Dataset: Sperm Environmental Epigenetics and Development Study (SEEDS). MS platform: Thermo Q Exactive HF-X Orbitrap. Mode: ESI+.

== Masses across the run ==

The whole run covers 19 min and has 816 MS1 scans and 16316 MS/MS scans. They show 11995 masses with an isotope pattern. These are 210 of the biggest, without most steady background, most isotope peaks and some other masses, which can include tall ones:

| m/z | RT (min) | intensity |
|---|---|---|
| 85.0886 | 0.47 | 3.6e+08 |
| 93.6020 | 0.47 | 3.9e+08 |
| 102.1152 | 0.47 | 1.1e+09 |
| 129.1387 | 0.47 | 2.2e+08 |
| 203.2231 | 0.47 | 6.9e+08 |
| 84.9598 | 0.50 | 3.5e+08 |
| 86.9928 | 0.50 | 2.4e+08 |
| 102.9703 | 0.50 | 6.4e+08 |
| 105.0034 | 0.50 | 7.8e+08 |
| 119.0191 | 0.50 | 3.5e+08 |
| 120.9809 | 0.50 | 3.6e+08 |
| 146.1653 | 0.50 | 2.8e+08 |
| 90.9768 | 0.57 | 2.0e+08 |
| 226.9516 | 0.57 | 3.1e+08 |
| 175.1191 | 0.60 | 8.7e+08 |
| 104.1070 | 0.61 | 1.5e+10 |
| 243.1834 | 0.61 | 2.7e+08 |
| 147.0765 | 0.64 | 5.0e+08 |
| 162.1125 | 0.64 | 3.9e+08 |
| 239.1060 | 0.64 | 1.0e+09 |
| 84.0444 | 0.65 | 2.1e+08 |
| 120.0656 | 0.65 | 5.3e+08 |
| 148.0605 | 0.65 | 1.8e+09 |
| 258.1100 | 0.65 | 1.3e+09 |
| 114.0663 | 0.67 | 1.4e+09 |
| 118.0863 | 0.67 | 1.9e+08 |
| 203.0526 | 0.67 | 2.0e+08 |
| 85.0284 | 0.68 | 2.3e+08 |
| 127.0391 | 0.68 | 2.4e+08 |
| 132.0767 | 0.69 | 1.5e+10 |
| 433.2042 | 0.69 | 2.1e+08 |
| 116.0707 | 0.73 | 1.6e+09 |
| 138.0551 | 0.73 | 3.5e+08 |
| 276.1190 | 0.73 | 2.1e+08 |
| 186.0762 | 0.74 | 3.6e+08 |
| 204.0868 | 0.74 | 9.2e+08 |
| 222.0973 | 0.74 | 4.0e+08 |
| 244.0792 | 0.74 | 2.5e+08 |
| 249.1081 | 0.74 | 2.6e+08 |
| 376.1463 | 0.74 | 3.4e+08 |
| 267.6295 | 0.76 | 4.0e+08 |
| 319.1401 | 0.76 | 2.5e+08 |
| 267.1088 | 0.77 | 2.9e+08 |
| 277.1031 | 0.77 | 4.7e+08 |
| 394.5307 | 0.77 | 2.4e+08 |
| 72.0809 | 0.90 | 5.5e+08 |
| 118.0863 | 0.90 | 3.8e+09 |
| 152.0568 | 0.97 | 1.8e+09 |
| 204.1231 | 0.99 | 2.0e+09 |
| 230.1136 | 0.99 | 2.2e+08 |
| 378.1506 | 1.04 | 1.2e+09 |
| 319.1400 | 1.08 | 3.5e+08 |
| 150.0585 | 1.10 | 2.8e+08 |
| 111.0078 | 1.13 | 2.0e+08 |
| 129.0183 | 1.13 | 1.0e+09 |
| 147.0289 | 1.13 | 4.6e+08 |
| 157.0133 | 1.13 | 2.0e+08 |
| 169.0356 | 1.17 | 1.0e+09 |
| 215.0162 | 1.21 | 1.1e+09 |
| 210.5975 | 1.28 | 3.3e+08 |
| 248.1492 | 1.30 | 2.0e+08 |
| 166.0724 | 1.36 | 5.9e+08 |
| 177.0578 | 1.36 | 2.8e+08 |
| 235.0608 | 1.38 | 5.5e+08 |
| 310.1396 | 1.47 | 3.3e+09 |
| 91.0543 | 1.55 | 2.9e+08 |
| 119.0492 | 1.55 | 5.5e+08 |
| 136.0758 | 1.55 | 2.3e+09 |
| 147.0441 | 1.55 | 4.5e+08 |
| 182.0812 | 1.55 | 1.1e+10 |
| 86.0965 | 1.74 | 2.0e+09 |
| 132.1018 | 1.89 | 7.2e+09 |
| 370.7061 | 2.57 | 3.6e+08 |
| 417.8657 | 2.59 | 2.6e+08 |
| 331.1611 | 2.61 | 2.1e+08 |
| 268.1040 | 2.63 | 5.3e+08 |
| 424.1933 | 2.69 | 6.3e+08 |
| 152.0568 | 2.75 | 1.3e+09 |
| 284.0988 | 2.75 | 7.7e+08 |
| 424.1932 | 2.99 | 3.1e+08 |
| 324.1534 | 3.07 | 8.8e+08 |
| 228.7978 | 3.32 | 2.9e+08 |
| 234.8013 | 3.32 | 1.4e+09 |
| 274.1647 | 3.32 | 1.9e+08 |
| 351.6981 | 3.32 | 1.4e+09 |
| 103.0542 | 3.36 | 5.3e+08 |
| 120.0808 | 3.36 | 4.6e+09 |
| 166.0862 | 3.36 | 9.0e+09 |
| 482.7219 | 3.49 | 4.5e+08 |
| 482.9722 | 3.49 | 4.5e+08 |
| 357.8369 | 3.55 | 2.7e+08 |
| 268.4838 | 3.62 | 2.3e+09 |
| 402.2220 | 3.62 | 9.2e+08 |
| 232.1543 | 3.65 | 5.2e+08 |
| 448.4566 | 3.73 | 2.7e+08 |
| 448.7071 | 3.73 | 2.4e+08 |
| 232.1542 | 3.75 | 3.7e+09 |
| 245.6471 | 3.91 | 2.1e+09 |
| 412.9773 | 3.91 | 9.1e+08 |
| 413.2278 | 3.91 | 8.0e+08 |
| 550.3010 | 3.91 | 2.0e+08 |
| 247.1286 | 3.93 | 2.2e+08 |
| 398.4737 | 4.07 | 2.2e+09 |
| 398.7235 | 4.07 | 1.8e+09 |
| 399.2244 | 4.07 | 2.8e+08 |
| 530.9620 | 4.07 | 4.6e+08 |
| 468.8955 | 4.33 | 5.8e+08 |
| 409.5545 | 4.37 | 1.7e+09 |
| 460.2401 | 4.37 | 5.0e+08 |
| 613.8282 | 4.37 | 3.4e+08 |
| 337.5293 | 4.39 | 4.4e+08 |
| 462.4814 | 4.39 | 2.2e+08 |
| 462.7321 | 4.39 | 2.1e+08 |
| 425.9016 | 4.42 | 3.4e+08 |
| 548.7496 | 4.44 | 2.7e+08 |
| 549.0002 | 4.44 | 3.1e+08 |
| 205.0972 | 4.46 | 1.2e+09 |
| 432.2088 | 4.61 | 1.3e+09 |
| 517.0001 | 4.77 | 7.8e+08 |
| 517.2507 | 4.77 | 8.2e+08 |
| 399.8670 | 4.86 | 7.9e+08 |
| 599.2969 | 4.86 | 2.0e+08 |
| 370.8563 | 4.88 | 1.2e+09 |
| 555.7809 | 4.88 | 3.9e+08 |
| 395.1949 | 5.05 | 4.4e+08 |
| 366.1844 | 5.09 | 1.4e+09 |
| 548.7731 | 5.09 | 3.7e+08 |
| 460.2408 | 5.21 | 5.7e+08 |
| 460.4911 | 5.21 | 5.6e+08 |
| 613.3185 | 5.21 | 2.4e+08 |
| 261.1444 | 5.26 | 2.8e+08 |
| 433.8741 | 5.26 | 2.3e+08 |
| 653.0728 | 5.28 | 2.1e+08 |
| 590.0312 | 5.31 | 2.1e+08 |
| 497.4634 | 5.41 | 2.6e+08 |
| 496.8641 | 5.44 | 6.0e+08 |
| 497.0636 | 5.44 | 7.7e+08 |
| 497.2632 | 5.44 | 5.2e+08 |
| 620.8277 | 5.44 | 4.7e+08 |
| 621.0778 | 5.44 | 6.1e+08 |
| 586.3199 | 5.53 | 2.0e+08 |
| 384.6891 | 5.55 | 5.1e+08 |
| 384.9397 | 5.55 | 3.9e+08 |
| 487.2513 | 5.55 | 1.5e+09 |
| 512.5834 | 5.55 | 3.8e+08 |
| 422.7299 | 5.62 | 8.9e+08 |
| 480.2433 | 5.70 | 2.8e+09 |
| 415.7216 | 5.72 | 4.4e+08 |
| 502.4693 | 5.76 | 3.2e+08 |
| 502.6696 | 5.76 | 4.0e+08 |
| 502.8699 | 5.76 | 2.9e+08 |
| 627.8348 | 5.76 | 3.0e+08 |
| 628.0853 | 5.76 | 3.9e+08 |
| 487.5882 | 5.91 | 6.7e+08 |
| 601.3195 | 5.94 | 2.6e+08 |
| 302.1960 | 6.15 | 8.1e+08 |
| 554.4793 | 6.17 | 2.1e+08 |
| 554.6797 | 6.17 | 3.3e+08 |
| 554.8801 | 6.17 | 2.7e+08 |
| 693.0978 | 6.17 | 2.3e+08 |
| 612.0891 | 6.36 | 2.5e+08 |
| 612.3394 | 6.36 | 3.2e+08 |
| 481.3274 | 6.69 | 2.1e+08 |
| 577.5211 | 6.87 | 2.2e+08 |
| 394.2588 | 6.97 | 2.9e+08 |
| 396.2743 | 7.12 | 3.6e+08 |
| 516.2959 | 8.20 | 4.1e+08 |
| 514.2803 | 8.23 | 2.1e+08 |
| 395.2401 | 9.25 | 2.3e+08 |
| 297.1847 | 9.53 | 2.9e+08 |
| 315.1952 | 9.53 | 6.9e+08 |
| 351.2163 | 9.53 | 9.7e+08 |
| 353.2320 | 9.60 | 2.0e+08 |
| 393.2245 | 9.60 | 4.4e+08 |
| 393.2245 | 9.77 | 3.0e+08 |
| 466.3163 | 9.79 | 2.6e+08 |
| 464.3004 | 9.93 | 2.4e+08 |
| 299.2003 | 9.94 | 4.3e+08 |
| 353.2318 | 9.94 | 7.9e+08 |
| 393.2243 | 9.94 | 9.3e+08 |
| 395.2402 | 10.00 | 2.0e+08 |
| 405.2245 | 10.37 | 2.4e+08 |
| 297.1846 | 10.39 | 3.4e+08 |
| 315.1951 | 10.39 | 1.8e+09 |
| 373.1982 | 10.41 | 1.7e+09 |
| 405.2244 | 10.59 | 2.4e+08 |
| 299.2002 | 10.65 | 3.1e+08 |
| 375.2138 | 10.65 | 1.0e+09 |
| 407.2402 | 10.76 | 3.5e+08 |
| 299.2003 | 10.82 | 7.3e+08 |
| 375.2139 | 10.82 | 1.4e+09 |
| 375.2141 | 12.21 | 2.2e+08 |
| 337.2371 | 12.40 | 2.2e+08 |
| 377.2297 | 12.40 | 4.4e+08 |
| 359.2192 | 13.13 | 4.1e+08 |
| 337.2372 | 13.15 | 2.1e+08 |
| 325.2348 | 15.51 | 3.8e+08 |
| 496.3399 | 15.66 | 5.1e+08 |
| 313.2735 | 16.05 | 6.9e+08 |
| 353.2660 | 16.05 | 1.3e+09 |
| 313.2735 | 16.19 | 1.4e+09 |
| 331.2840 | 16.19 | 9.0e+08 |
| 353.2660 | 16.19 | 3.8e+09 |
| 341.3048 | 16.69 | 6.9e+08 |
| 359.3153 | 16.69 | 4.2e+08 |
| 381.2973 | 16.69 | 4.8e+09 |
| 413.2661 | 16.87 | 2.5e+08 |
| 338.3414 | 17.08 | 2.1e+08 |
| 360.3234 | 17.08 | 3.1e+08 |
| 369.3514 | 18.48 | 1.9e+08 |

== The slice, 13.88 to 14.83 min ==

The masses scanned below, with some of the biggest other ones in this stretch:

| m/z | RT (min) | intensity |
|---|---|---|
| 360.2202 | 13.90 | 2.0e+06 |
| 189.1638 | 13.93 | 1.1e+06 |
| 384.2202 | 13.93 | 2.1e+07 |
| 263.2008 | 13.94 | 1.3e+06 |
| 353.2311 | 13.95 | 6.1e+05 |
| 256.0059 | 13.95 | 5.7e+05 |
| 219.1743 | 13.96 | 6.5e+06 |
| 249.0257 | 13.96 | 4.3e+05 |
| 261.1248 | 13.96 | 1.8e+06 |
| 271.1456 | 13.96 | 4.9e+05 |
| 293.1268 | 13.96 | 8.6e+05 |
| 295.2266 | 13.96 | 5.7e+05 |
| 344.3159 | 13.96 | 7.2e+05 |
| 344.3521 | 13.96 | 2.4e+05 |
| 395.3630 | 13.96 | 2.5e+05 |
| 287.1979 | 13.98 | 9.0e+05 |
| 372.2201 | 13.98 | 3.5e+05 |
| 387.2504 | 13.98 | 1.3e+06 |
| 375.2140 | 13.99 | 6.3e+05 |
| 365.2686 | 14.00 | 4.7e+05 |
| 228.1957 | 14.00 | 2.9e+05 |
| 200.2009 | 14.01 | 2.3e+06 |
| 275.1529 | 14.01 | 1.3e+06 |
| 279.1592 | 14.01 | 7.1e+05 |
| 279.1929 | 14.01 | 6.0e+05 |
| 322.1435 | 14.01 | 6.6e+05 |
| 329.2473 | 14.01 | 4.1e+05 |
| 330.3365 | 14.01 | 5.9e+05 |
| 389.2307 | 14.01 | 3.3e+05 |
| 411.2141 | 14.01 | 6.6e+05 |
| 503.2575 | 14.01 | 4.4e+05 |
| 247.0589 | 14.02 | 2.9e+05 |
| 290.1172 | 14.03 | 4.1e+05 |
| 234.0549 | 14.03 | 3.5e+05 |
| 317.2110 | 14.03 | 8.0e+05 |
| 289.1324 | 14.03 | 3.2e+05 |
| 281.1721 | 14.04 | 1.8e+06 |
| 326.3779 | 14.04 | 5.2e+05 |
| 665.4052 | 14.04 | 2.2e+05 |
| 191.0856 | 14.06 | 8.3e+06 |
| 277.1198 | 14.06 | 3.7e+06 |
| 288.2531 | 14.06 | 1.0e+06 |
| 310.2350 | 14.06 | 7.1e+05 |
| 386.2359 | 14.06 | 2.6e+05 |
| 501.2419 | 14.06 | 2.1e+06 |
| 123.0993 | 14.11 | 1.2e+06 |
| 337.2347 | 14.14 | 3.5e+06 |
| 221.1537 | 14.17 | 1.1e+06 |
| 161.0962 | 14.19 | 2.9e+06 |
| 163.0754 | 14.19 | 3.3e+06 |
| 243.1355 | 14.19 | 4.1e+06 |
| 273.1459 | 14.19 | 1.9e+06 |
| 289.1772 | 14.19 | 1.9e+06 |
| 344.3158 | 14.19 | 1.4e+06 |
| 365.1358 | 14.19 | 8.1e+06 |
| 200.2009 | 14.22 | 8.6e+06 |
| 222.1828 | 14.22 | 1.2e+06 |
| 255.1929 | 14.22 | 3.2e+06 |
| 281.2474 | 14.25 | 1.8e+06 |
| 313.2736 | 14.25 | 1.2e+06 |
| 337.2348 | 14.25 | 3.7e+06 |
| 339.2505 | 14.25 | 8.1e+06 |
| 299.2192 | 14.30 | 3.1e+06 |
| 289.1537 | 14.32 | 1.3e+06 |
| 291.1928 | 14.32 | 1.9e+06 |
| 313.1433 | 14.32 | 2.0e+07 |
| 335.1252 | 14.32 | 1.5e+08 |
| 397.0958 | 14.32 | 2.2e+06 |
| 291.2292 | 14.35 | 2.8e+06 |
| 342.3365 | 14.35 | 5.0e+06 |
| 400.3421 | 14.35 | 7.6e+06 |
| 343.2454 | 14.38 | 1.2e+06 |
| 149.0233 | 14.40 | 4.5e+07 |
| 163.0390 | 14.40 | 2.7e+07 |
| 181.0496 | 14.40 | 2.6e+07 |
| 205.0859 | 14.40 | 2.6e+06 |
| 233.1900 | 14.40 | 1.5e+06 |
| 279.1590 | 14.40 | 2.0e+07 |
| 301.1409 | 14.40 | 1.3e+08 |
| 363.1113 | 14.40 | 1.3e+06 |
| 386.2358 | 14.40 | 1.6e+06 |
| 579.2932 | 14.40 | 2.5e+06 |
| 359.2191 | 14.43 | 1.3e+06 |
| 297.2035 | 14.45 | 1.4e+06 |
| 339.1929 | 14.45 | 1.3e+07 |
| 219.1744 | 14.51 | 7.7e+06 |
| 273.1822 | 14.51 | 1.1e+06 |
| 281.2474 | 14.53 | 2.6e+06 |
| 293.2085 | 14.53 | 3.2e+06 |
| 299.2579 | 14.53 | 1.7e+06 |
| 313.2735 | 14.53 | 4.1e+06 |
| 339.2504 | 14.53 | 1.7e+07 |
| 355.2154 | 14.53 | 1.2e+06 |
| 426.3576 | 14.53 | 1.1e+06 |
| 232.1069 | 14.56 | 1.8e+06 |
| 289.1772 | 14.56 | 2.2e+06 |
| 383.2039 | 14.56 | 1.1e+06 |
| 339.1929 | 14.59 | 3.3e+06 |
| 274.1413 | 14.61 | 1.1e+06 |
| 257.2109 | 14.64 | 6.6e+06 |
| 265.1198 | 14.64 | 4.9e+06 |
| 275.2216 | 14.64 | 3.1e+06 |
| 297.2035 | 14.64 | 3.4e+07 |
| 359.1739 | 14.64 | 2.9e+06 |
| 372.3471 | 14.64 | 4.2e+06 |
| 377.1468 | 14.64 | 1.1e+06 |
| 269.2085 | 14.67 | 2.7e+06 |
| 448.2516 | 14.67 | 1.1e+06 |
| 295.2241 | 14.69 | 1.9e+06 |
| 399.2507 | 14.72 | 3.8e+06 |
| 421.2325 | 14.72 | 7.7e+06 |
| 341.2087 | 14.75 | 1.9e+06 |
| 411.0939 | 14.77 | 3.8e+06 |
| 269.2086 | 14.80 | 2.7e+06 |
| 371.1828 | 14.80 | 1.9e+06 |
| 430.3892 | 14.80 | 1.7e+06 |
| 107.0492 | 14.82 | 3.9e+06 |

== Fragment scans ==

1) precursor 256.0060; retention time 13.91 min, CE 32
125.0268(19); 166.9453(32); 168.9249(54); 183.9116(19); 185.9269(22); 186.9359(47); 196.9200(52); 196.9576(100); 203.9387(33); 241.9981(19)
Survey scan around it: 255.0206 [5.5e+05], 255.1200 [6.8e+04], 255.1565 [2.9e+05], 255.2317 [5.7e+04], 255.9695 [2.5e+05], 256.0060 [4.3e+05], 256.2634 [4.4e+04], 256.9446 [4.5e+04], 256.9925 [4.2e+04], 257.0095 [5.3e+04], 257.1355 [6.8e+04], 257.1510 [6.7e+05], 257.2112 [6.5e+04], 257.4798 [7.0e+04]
Likely inorganic or metal-containing ion.

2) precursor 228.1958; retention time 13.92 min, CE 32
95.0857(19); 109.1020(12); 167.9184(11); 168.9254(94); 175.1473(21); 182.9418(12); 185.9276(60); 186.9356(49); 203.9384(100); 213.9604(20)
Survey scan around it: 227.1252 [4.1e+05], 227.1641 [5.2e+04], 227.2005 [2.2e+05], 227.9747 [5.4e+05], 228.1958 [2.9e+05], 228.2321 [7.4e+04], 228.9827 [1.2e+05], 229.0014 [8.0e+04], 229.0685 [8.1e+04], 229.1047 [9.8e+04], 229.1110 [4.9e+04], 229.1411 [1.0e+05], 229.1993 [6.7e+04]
Tentative composition C13H26NO2+. Some main peaks are unassigned, so the spectrum may be mixed. The spectrum may be mixed.

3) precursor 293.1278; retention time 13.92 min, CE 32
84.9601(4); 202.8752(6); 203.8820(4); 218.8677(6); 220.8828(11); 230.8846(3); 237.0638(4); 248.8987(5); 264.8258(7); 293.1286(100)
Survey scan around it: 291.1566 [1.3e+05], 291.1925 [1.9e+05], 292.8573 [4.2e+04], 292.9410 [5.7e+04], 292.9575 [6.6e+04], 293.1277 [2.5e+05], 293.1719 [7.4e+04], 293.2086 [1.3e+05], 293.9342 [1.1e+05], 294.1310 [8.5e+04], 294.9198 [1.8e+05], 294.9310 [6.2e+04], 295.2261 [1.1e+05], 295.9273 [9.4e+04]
Tentative composition C14H23NaO3P+. Another ion of the same compound would help confirm this. The spectrum may be mixed.

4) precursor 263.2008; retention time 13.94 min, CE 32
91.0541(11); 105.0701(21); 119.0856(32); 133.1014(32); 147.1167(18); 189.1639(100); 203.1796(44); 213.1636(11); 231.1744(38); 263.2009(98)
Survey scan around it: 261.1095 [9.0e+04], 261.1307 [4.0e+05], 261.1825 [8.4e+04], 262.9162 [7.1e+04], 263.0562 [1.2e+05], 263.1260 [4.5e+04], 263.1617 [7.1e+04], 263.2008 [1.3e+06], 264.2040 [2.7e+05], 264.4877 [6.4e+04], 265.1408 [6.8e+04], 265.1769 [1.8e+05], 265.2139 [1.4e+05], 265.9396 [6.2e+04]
The ion is C17H27O2+.
Peaks:
- 91.0541 C7H7+
- 105.0701 C8H9+
- 119.0856 C9H11+
- 133.1014 C10H13+
- 147.1167 C11H15+
- 189.1639 C14H21+ (C3H6O2 lost)
- 203.1796 C15H23+ (C2H4O2 lost)
- 213.1636 C16H21+
- 231.1744 C16H23O+ (CH4O lost)
- 263.2009 C17H27O2+ (precursor)

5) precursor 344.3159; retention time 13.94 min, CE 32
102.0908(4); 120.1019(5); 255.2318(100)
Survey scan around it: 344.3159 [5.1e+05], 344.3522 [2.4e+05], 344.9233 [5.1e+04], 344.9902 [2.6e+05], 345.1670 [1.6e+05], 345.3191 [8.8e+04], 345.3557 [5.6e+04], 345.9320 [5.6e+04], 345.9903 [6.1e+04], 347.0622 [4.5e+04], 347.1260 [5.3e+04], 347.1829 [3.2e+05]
The ion is C20H42NO3+.
Peaks:
- 102.0908 C5H12NO+
- 120.1019 C5H14NO2+
- 255.2318 C16H31O2+ (C4H11NO lost)

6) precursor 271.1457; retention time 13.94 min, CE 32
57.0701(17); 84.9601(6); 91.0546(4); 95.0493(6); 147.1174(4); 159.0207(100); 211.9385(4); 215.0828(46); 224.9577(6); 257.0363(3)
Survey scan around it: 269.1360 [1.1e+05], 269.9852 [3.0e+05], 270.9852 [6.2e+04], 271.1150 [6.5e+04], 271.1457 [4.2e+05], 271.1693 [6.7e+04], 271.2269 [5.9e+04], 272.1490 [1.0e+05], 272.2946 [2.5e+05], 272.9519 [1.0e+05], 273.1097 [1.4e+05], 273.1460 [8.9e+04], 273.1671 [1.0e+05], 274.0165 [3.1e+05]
Likely formula C14H23O3P ([M+H]+, ion C14H24O3P+). Likely class: Benzene and substituted derivatives.
Structure candidates for C14H23O3P [M+H]+, most likely first:
- 36% (2,4-ditert-butylphenyl) dihydrogen phosphite, CC(C)(C)c1ccc(OP(O)O)c(C(C)(C)C)c1
- 64% none of these
Peaks:
- 57.0701 C4H9+
- 147.1174 C11H15+
- 159.0207 C6H8O3P+
- 215.0828 C10H16O3P+ (C4H8 lost)

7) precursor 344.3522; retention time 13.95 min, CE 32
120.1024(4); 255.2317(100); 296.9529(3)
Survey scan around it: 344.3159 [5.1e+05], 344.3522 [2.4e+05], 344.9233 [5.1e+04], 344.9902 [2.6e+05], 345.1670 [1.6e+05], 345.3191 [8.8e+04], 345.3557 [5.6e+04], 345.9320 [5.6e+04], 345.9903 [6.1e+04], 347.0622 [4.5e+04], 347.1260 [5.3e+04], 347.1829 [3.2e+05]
Formula candidates: C21H46NO2+ 0.48. The spectrum may be mixed.

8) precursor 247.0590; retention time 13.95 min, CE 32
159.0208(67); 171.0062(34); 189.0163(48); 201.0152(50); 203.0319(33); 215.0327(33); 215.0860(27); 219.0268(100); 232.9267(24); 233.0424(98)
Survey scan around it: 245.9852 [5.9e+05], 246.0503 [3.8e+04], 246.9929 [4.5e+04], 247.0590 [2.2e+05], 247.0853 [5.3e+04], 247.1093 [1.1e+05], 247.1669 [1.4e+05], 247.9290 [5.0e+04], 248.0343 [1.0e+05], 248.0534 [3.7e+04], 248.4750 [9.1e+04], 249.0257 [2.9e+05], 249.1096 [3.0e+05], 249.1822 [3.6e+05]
Neutral losses: C2H4 to 219.0268, CH4O to 215.0327. The spectrum may be mixed.

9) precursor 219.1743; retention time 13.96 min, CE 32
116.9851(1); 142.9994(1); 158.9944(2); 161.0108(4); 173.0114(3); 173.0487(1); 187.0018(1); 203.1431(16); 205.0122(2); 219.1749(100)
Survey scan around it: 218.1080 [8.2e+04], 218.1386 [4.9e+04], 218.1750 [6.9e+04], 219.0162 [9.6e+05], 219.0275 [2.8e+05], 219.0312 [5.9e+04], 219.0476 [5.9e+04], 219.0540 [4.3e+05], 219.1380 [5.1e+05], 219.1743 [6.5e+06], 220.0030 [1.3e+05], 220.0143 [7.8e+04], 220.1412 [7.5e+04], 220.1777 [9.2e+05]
Likely formula C15H22O ([M+H]+, ion C15H23O+).
Peaks:
- 203.1431 C14H19O+ (CH4 lost)
- 219.1749 C15H23O+ (precursor)

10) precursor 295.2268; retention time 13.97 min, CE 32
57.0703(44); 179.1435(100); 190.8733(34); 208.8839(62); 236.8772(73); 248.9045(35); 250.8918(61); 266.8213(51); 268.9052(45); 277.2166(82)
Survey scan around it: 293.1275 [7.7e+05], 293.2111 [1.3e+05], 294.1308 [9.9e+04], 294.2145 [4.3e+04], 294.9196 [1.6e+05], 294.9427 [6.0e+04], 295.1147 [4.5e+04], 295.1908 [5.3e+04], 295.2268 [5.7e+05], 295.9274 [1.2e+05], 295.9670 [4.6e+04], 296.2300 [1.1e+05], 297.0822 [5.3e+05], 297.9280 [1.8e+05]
Neutral losses: H2O to 277.2166. Fragments with one fitting formula: 57.0703 C4H9+.

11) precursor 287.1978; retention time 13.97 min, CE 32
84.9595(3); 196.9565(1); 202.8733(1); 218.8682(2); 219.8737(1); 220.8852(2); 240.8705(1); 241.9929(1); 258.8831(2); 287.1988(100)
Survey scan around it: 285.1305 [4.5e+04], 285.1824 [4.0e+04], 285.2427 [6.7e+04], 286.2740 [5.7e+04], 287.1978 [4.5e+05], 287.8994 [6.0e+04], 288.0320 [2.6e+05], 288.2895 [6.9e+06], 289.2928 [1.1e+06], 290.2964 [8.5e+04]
Likely inorganic or metal-containing ion.

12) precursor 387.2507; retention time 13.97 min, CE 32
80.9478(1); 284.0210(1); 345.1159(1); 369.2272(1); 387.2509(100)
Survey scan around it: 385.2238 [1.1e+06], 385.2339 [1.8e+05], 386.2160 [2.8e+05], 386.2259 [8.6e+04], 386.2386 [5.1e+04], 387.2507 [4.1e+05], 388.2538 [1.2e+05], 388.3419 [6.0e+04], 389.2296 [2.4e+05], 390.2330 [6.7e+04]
Tentative composition C22H36NaO4+.

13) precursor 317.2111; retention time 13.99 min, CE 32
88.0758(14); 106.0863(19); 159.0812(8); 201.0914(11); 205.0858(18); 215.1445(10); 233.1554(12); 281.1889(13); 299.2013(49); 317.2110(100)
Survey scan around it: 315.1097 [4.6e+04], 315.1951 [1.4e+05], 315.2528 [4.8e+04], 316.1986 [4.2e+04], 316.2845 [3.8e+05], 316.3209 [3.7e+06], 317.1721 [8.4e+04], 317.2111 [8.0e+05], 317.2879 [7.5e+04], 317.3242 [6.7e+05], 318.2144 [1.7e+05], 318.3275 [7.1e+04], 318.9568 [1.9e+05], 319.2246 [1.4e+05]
The ion is C20H29O3+.
Structure candidates, most likely first:
- 27% 15-deoxy-PGJ2, CCCCCC=CC=C1C(=O)C=CC1CC=CCCCC(=O)O as [M+H]+
- 11% delta-12-PGJ2 (LMFA03010020), CCCCCC(O)CC=C1C(=O)C=CC1CC=CCCCC(=O)O as [M+H-H2O]+
- 9% Prostaglandin E2, CCCCCC(O)C=CC1C(O)CC(=O)C1CC=CCCCC(=O)O as [M+H-2H2O]+
- 7% 15-deoxy-Delta(12,14)-prostaglandin A2, CCCCCC=CC=C1C=CC(=O)C1CC=CCCCC(=O)O as [M+H]+
- 46% none of these
Peaks:
- 159.0812 C11H11O+
- 201.0914 C13H13O2+
- 205.0858 C12H13O3+
- 299.2013 C20H27O2+ (H2O lost)
- 317.2110 C20H29O3+ (precursor)

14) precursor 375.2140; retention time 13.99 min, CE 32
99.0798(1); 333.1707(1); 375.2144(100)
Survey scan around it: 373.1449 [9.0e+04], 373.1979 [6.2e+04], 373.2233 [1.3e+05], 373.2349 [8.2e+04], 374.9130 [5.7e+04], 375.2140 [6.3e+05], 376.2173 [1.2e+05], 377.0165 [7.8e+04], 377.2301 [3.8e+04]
The ion is C20H32NaO5+. Another ion of the same compound would help confirm this.

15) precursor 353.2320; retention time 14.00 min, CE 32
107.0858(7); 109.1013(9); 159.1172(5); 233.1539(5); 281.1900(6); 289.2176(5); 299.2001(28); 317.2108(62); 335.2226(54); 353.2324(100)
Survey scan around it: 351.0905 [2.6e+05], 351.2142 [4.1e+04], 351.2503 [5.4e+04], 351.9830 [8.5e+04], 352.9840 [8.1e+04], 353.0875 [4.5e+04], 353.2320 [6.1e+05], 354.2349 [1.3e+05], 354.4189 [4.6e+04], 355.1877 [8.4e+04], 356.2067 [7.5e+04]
The ion is C20H33O5+.
Peaks:
- 107.0858 C8H11+
- 109.1013 C8H13+
- 159.1172 C12H15+
- 233.1539 C15H21O2+
- 281.1900 C20H25O+
- 299.2001 C20H27O2+ (3 H2O lost)
- 317.2108 C20H29O3+ (2 H2O lost)
- 335.2226 C20H31O4+ (H2O lost)
- 353.2324 C20H33O5+ (precursor)

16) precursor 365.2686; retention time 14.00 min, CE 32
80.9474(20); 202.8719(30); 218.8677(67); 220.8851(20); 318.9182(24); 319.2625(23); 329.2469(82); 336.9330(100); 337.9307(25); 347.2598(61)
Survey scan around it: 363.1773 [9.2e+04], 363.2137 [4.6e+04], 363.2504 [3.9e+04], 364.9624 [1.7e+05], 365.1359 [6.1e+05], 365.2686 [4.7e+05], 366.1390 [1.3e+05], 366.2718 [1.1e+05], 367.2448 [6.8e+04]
The ion is C22H37O4+. The spectrum may be mixed.

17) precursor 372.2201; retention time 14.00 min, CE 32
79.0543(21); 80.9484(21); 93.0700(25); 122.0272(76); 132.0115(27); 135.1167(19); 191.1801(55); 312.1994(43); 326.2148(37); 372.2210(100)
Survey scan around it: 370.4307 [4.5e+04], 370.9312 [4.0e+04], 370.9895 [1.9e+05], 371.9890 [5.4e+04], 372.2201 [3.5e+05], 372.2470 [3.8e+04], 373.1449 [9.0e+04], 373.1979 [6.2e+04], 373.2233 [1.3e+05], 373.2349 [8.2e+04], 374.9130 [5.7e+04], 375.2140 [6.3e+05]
Tentative composition C19H34NO4S+.
Peaks:
- 79.0543 C6H7+
- 93.0700 C7H9+
- 122.0272 C3H8NO2S+
- 132.0115 C4H6NO2S+
- 135.1167 C10H15+
- 191.1801 C14H23+
- 312.1994 C17H30NO2S+ (C2H4O2 lost)
- 326.2148 C18H32NO2S+ (CH2O2 lost)
- 372.2210 C19H34NO4S+ (precursor)

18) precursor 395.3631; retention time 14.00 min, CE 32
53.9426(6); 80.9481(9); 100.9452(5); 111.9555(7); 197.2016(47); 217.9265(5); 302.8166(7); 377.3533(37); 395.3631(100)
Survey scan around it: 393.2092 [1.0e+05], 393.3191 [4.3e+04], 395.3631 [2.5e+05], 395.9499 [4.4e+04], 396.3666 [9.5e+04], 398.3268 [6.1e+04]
Tentative composition C24H47N2O2+. A better scan would help confirm this.
Structure candidates for C24H46N2O2 [M+H]+, most likely first:
- 25% 1,14-diazacyclohexacosane-2,15-dione, O=C1CCCCCCCCCCCNC(=O)CCCCCCCCCCCN1
- 75% none of these
Peaks:
- 197.2016 C12H25N2+
- 377.3533 C24H45N2O+ (H2O lost)
- 395.3631 C24H47N2O2+ (precursor)

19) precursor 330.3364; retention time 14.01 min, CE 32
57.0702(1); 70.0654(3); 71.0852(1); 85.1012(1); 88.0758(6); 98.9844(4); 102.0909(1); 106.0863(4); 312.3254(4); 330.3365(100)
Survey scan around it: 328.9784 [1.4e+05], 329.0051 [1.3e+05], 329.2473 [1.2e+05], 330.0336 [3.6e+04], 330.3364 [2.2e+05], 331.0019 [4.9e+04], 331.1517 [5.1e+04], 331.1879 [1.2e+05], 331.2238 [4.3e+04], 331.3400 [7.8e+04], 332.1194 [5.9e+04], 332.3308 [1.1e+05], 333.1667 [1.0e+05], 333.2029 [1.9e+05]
The ion is C20H44NO2+.
Peaks:
- 57.0702 C4H9+
- 71.0852 C5H11+
- 85.1012 C6H13+
- 312.3254 C20H42NO+ (H2O lost)
- 330.3365 C20H44NO2+ (precursor)

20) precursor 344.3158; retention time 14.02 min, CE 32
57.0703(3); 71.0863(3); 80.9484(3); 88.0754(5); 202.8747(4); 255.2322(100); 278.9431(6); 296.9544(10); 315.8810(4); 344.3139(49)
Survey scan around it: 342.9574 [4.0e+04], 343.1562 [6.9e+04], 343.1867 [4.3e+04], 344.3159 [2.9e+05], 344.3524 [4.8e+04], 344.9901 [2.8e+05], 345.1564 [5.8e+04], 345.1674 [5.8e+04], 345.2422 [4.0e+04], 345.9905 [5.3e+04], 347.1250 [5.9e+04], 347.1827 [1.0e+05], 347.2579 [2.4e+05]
The ion is C20H42NO3+.
Peaks:
- 88.0754 C4H10NO+
- 255.2322 C16H31O2+ (C4H11NO lost)
- 344.3139 C20H42NO3+ (precursor)

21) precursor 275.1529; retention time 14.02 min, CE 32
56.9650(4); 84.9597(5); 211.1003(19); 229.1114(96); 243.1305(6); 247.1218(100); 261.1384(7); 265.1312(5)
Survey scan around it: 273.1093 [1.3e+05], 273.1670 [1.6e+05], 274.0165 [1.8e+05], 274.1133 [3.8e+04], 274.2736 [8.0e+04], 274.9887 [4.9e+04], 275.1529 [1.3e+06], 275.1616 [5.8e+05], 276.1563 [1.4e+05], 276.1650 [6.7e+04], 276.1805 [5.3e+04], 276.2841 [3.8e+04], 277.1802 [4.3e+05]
Likely metal adduct ion.

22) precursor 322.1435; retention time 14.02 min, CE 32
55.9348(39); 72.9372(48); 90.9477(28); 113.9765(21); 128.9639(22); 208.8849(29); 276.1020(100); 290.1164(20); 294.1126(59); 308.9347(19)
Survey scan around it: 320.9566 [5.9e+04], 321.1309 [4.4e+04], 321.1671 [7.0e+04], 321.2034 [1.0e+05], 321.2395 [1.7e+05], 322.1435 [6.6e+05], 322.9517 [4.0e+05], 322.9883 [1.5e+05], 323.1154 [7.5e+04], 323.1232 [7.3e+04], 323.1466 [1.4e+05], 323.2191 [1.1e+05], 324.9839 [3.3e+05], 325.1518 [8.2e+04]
Tentative composition C20H20NO3+. Some main peaks are unassigned, so the spectrum may be mixed.

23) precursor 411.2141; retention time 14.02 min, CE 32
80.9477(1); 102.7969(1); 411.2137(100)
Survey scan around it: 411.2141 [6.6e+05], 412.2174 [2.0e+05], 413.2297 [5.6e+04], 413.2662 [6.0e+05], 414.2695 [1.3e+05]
The ion is C23H32NaO5+. Another ion of the same compound would help confirm this.

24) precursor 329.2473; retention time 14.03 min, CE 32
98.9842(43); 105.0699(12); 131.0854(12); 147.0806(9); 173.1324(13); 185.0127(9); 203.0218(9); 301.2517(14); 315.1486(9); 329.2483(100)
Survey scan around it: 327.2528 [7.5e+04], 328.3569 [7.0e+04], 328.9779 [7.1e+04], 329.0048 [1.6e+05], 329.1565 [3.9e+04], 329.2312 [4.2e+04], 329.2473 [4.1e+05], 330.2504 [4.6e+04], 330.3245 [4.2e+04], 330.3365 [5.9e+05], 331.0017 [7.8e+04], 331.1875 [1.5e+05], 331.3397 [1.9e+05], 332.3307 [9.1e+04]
The ion is C22H33O2+.
Peaks:
- 105.0699 C8H9+
- 131.0854 C10H11+
- 147.0806 C10H11O+
- 173.1324 C13H17+
- 301.2517 C21H33O+ (CO lost)
- 329.2483 C22H33O2+ (precursor)

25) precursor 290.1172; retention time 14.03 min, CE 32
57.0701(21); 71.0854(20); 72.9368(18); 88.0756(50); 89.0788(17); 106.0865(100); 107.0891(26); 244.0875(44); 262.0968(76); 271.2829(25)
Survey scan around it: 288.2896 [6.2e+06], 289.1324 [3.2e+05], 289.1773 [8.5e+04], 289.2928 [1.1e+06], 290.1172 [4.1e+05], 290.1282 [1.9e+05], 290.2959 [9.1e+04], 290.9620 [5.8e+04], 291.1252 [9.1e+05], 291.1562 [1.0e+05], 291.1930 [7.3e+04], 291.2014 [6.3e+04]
Fragments with one fitting formula: 106.0865 C4H12NO2+, 88.0756 C4H10NO+, 71.0854 C5H11+, 57.0701 C4H9+.

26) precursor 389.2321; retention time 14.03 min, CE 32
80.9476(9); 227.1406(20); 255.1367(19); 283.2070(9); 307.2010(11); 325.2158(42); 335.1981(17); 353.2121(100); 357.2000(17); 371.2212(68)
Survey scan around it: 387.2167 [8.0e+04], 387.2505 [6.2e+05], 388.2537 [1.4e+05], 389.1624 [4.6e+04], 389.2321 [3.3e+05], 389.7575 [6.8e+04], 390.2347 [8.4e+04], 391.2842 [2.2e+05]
Neutral losses: H2O to 371.2212, 2 H2O to 353.2121, CH2O2 + H2O to 325.2158. Formula candidates: C23H33O5+ 0.95. Under C23H33O5+: assigned product ions: 371.2212 C23H31O4+, 353.2121 C23H29O3+, 325.2158 C22H29O2+, 283.2070 C20H27O+.

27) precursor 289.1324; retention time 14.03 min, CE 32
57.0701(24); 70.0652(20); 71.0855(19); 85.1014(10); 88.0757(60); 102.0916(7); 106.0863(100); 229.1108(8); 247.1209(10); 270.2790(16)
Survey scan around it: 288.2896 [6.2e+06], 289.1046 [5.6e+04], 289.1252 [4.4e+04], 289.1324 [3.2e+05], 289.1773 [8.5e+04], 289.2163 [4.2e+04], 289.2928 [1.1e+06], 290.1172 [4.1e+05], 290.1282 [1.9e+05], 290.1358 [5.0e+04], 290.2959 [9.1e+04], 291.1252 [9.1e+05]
Fragments with one fitting formula: 106.0863 C4H12NO2+, 102.0916 C5H12NO+, 88.0757 C4H10NO+, 85.1014 C6H13+, 71.0855 C5H11+, 70.0652 C4H8N+, 57.0701 C4H9+. Commonly read as 70.0652 (proline immonium), though other structures fit. The spectrum may be mixed.

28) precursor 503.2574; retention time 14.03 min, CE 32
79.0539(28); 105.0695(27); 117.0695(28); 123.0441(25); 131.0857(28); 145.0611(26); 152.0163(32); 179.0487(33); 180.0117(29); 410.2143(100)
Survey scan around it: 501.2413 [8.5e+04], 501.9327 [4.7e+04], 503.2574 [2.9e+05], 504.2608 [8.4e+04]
Formula candidates: C27H39N2O5S+ 0.57. Under C27H39N2O5S+: peaks explained: 410.2143 C25H32NO2S+, 180.0117 C8H6NO2S+, 152.0163 C7H6NOS+, 145.0611 C5H9N2O3+, 131.0857 C10H11+, 123.0441 C7H7O2+, 117.0695 C9H9+, 105.0695 C8H9+, 79.0539 C6H7+.

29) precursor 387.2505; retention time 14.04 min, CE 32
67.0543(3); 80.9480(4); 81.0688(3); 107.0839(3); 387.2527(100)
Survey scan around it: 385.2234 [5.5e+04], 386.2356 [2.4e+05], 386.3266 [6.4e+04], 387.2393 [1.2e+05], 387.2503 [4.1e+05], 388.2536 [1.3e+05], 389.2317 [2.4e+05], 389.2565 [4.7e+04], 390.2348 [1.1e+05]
Tentative composition C22H36NaO4+.

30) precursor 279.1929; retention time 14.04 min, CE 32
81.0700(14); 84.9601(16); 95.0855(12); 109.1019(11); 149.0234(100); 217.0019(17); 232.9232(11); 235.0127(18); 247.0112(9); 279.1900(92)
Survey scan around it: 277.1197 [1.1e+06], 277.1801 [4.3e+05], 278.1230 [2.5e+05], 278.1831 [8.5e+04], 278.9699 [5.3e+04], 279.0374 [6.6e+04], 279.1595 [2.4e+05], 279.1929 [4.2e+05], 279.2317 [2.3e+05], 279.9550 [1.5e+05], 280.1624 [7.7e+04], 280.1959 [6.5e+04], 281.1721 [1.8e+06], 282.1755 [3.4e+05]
Fragments with one fitting formula: 109.1019 C8H13+, 95.0855 C7H11+, 81.0700 C6H9+. The spectrum may be mixed.

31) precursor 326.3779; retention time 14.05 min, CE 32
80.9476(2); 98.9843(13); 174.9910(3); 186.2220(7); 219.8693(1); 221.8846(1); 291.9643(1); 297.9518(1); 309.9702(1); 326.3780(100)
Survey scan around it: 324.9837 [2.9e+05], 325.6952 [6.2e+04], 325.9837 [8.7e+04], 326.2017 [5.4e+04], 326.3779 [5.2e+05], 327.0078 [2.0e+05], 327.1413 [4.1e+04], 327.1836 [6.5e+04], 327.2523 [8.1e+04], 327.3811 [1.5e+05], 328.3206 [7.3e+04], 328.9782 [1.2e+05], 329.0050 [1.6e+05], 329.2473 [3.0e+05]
The ion is C22H48N+.

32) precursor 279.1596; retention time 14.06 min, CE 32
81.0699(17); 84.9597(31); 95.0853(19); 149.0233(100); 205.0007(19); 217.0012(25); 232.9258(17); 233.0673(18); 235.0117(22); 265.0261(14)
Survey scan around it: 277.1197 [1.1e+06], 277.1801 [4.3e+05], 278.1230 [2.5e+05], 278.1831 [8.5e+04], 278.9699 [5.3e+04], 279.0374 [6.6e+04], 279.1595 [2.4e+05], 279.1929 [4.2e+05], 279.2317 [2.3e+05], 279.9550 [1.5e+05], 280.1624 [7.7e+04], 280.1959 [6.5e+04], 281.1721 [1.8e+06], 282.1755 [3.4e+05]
The ion is C16H23O4+. The spectrum may be mixed.

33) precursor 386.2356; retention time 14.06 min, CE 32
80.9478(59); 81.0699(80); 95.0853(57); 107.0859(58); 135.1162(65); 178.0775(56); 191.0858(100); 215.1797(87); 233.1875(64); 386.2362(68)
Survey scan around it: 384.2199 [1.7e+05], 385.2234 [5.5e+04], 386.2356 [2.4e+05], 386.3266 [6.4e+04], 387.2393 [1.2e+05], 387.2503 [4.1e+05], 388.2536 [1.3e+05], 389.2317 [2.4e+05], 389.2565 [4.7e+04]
Fragments with one fitting formula: 107.0859 C8H11+, 95.0853 C7H11+, 81.0699 C6H9+.

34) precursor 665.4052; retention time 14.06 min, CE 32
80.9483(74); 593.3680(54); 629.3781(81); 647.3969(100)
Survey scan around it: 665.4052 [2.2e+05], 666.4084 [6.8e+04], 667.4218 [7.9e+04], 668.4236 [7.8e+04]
Tentative composition C40H57O8+.

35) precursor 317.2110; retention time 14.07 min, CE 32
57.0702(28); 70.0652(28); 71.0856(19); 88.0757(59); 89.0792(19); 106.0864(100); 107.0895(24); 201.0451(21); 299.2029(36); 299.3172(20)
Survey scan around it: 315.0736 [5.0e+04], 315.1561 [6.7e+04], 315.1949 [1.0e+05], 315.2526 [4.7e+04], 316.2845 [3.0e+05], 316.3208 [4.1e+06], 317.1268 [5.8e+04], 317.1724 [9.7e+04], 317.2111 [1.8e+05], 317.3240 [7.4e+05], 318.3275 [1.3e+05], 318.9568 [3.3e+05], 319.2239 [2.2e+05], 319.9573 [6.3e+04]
Fragments with one fitting formula: 106.0864 C4H12NO2+, 88.0757 C4H10NO+, 71.0856 C5H11+, 70.0652 C4H8N+, 57.0702 C4H9+. Commonly read as 70.0652 (proline immonium), though other structures fit. The spectrum may be mixed.

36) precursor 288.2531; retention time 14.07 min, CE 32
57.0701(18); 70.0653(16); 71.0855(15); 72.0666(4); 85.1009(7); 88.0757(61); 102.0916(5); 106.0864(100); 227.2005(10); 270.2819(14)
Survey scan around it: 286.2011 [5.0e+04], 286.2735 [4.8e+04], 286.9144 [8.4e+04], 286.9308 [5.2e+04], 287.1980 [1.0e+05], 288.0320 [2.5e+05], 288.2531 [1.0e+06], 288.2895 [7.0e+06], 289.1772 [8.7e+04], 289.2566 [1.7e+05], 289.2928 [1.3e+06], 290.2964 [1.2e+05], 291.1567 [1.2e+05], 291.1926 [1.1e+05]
Lauryl diethanolamide, C16H33NO3, [M+H]+, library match (level 2). SMILES CCCCCCCCCCCC(=O)N(CCO)CCO Chain, branch and double-bond positions are not determined. Class: Lipids and lipid-like molecules > Fatty Acyls.
Peaks:
- 57.0701 C4H9+
- 70.0653 C4H8N+
- 71.0855 C5H11+
- 85.1009 C6H13+
- 88.0757 C4H10NO+
- 106.0864 C4H12NO2+
- 227.2005 C14H27O2+ (C2H7NO lost)

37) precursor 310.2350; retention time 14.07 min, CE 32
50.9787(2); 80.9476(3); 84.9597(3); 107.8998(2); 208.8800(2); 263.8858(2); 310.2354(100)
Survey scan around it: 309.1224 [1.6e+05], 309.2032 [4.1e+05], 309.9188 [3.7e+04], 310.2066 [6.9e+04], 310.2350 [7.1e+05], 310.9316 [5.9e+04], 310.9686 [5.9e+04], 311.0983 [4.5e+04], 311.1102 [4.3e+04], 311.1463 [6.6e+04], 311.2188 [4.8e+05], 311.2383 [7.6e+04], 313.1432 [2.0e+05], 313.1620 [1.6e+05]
Comes out with scan 36, and together they fit one molecule, C16H33NO3, as [M+H]+ there and [M+Na]+ here. That would make the ion C16H33NNaO3+.

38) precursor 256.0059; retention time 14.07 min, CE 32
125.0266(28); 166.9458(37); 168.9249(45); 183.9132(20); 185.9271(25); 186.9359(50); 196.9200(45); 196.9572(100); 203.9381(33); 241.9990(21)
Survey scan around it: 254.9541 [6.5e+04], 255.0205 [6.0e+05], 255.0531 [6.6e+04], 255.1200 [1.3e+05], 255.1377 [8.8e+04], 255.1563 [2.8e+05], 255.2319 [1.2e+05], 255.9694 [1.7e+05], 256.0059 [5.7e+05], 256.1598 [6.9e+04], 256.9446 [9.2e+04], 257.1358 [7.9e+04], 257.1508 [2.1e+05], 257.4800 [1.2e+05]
Likely inorganic or metal-containing ion.

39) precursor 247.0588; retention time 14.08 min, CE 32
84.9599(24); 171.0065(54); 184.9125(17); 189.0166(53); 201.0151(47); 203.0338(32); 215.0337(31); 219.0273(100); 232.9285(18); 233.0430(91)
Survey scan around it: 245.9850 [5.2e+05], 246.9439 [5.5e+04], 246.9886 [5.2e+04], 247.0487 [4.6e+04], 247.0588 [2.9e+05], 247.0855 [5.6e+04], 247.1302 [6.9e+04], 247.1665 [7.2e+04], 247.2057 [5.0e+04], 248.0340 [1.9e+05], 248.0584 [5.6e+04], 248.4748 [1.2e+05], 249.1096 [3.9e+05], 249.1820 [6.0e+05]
Neutral losses: C2H4 to 219.0273, CH4O to 215.0337. Formula candidates: C7H12N4O4P+ 0.13. The spectrum may be mixed.

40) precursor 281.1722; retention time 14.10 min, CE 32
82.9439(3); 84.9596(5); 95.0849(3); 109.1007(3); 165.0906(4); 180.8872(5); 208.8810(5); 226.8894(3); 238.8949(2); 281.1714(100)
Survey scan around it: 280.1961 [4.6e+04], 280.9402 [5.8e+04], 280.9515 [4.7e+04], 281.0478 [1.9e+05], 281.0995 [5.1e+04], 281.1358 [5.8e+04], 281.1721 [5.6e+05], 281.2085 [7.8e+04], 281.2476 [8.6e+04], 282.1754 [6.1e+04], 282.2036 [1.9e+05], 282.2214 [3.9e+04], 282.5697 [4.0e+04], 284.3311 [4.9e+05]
Tentative composition C14H26NaO4+. A better scan would help confirm this. The spectrum may be mixed.

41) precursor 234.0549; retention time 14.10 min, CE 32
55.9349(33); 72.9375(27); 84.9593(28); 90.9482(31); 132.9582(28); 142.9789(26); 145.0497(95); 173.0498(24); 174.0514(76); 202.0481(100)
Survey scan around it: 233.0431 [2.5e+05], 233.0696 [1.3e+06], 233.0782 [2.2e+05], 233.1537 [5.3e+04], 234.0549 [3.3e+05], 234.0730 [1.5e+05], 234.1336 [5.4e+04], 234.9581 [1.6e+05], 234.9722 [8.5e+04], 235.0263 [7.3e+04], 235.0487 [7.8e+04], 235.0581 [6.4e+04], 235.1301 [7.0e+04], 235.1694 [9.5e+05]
Fragments with one fitting formula: 145.0497 C6H9O4+.

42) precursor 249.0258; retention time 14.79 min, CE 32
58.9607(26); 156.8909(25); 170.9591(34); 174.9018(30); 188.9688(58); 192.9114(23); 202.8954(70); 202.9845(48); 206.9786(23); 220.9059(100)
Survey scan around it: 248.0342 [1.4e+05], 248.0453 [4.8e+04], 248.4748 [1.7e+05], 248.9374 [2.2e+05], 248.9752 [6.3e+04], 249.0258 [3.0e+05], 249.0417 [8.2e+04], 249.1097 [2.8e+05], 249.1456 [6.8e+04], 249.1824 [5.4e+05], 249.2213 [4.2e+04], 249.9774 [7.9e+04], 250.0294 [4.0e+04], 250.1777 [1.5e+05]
Likely inorganic or metal-containing ion. The spectrum may be mixed.

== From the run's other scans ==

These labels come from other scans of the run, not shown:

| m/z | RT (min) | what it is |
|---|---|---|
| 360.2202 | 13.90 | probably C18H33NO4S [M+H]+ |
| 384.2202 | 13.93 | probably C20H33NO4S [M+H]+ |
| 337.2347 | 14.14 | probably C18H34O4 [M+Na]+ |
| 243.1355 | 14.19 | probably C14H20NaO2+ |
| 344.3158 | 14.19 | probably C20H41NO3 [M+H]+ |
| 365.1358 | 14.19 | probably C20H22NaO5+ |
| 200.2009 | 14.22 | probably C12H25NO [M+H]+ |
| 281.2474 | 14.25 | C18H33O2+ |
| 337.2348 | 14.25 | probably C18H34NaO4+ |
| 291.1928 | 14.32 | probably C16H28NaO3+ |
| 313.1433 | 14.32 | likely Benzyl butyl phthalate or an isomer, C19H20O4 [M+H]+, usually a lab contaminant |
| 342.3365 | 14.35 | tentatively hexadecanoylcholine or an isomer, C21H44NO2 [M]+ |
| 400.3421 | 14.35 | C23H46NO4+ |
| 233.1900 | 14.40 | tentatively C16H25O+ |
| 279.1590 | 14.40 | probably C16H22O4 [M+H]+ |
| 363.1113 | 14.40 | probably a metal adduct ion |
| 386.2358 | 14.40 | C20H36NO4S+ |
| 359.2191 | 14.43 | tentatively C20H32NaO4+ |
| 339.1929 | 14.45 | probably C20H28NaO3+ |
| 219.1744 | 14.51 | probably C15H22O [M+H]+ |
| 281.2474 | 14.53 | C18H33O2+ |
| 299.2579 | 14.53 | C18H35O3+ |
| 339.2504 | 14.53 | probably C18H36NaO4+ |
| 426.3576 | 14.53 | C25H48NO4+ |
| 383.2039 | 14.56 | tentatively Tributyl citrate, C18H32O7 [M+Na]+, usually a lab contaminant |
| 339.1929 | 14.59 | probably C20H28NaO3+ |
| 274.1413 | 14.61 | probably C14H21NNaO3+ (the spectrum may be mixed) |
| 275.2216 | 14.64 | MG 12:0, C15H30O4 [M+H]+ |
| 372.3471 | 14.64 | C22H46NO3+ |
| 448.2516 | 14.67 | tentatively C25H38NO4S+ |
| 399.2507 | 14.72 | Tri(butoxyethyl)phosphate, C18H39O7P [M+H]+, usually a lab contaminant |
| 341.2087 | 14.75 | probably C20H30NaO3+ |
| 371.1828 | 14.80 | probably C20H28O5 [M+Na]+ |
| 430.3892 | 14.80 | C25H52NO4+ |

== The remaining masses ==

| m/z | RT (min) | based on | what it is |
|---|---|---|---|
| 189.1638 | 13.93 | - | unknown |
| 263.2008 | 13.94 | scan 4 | C17H27O2+ |
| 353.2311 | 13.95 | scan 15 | C20H33O5+ |
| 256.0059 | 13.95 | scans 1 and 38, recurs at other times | probably an inorganic or metal-containing ion (perhaps background, or a peak's tail) |
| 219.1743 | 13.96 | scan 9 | probably C15H22O [M+H]+ |
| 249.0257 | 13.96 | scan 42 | probably an inorganic or metal-containing ion |
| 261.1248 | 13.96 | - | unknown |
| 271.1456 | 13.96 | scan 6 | probably C14H23O3P [M+H]+ |
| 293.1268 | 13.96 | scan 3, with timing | probably [M+Na]+ of the molecule that gives 271.1456 (C14H23O3P) |
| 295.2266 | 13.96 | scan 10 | unknown |
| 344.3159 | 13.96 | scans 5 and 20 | C20H42NO3+ |
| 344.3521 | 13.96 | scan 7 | unknown |
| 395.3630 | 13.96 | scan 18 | tentatively C24H47N2O2+ |
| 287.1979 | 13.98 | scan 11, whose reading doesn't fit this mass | unknown |
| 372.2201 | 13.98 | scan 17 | tentatively C19H34NO4S+ |
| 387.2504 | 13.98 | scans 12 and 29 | tentatively C22H36NaO4+ |
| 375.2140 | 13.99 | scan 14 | probably C20H32NaO5+ |
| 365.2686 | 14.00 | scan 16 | probably C22H37O4+ (the spectrum may be mixed) |
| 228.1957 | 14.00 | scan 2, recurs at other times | tentatively C13H26NO2+ (the spectrum may be mixed) (perhaps background, or a peak's tail) |
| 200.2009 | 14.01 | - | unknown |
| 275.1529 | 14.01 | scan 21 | probably a metal adduct ion |
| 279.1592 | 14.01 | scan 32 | probably C16H23O4+ (the spectrum may be mixed) |
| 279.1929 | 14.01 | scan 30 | unknown |
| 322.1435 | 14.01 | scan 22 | tentatively C20H20NO3+ (the spectrum may be mixed) |
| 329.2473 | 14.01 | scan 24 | C22H33O2+ |
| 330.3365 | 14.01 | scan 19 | C20H44NO2+ |
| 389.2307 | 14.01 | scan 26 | unknown |
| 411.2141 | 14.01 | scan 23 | probably C23H32NaO5+ |
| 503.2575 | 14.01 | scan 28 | unknown |
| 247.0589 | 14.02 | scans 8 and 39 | unknown |
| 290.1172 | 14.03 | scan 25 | unknown |
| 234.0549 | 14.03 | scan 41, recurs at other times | unknown (perhaps background, or a peak's tail) |
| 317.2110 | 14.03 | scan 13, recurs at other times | C20H29O3+ (perhaps background, or a peak's tail) |
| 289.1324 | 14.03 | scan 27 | unknown |
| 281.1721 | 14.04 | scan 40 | tentatively C14H26NaO4+ (the spectrum may be mixed) |
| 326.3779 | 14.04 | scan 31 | probably C22H48N+ |
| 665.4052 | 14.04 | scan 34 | tentatively C40H57O8+ |
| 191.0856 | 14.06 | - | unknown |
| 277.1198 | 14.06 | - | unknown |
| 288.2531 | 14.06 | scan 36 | putatively Lauryl diethanolamide or an isomer, C16H33NO3 [M+H]+, usually a lab contaminant |
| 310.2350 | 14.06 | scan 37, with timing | probably [M+Na]+ of the molecule that gives 288.2531 (putatively Lauryl diethanolamide or an isomer), usually a lab contaminant |
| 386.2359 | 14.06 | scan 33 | unknown |
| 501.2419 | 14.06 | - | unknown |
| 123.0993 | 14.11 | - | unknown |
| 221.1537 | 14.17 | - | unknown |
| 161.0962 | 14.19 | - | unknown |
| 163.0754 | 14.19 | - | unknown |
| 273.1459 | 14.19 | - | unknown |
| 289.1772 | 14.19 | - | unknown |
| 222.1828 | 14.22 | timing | probably [M+Na]+ of the molecule that gives 200.2009 (C12H25NO) |
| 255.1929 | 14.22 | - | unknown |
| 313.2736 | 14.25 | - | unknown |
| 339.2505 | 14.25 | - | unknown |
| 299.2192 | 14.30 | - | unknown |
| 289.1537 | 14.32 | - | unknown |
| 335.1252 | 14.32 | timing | probably [M+Na]+ of the molecule that gives 313.1433 (likely Benzyl butyl phthalate or an isomer), usually a lab contaminant |
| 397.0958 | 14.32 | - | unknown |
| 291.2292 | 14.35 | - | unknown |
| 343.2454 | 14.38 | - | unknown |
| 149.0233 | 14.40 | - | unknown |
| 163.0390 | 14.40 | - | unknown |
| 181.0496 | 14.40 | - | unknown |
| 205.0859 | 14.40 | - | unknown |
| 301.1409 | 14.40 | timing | probably [M+Na]+ of the molecule that gives 279.1590 (C16H22O4) |
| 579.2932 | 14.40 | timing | probably [2M+Na]+ of the molecule that gives 279.1590 (C16H22O4) |
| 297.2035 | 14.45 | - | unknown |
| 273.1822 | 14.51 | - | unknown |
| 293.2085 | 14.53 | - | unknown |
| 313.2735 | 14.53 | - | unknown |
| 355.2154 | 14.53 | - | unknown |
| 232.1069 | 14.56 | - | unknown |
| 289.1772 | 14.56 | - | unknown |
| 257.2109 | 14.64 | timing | probably [M+H-H2O]+ of the molecule that gives 275.2216 (MG 12:0) |
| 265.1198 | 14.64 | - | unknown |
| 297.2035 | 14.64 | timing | probably [M+Na]+ of the molecule that gives 275.2216 (MG 12:0) |
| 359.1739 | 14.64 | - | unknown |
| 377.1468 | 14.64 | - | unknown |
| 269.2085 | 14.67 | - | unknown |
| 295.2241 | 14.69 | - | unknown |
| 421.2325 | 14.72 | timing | probably [M+Na]+ of the molecule that gives 399.2507 (Tri(butoxyethyl)phosphate), usually a lab contaminant |
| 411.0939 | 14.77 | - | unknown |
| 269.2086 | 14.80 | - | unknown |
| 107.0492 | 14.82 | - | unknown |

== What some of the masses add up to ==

- At 13.96 min, 2 masses probably come from one molecule, C14H23O3P: 271.1456 [M+H]+ and 293.1268 [M+Na]+.
- At 14.06 min, 2 masses probably come from one molecule, putatively Lauryl diethanolamide or an isomer (C16H33NO3), usually a lab contaminant: 288.2531 [M+H]+ and 310.2350 [M+Na]+.
- At 14.22 min, 2 masses probably come from one molecule, C12H25NO: 200.2009 [M+H]+ and 222.1828 [M+Na]+.
- At 14.32 min, 2 masses probably come from one molecule, likely Benzyl butyl phthalate or an isomer (C19H20O4), usually a lab contaminant: 313.1433 [M+H]+ and 335.1252 [M+Na]+.
- At 14.40 min, 3 masses probably come from one molecule, C16H22O4: 279.1590 [M+H]+, 301.1409 [M+Na]+ and 579.2932 [2M+Na]+.
- At 14.64 min, 3 masses probably come from one molecule, MG 12:0 (C15H30O4): 275.2216 [M+H]+, 297.2035 [M+Na]+ and 257.2109 [M+H-H2O]+.
- At 14.72 min, 2 masses probably come from one molecule, Tri(butoxyethyl)phosphate (C18H39O7P), usually a lab contaminant: 399.2507 [M+H]+ and 421.2325 [M+Na]+.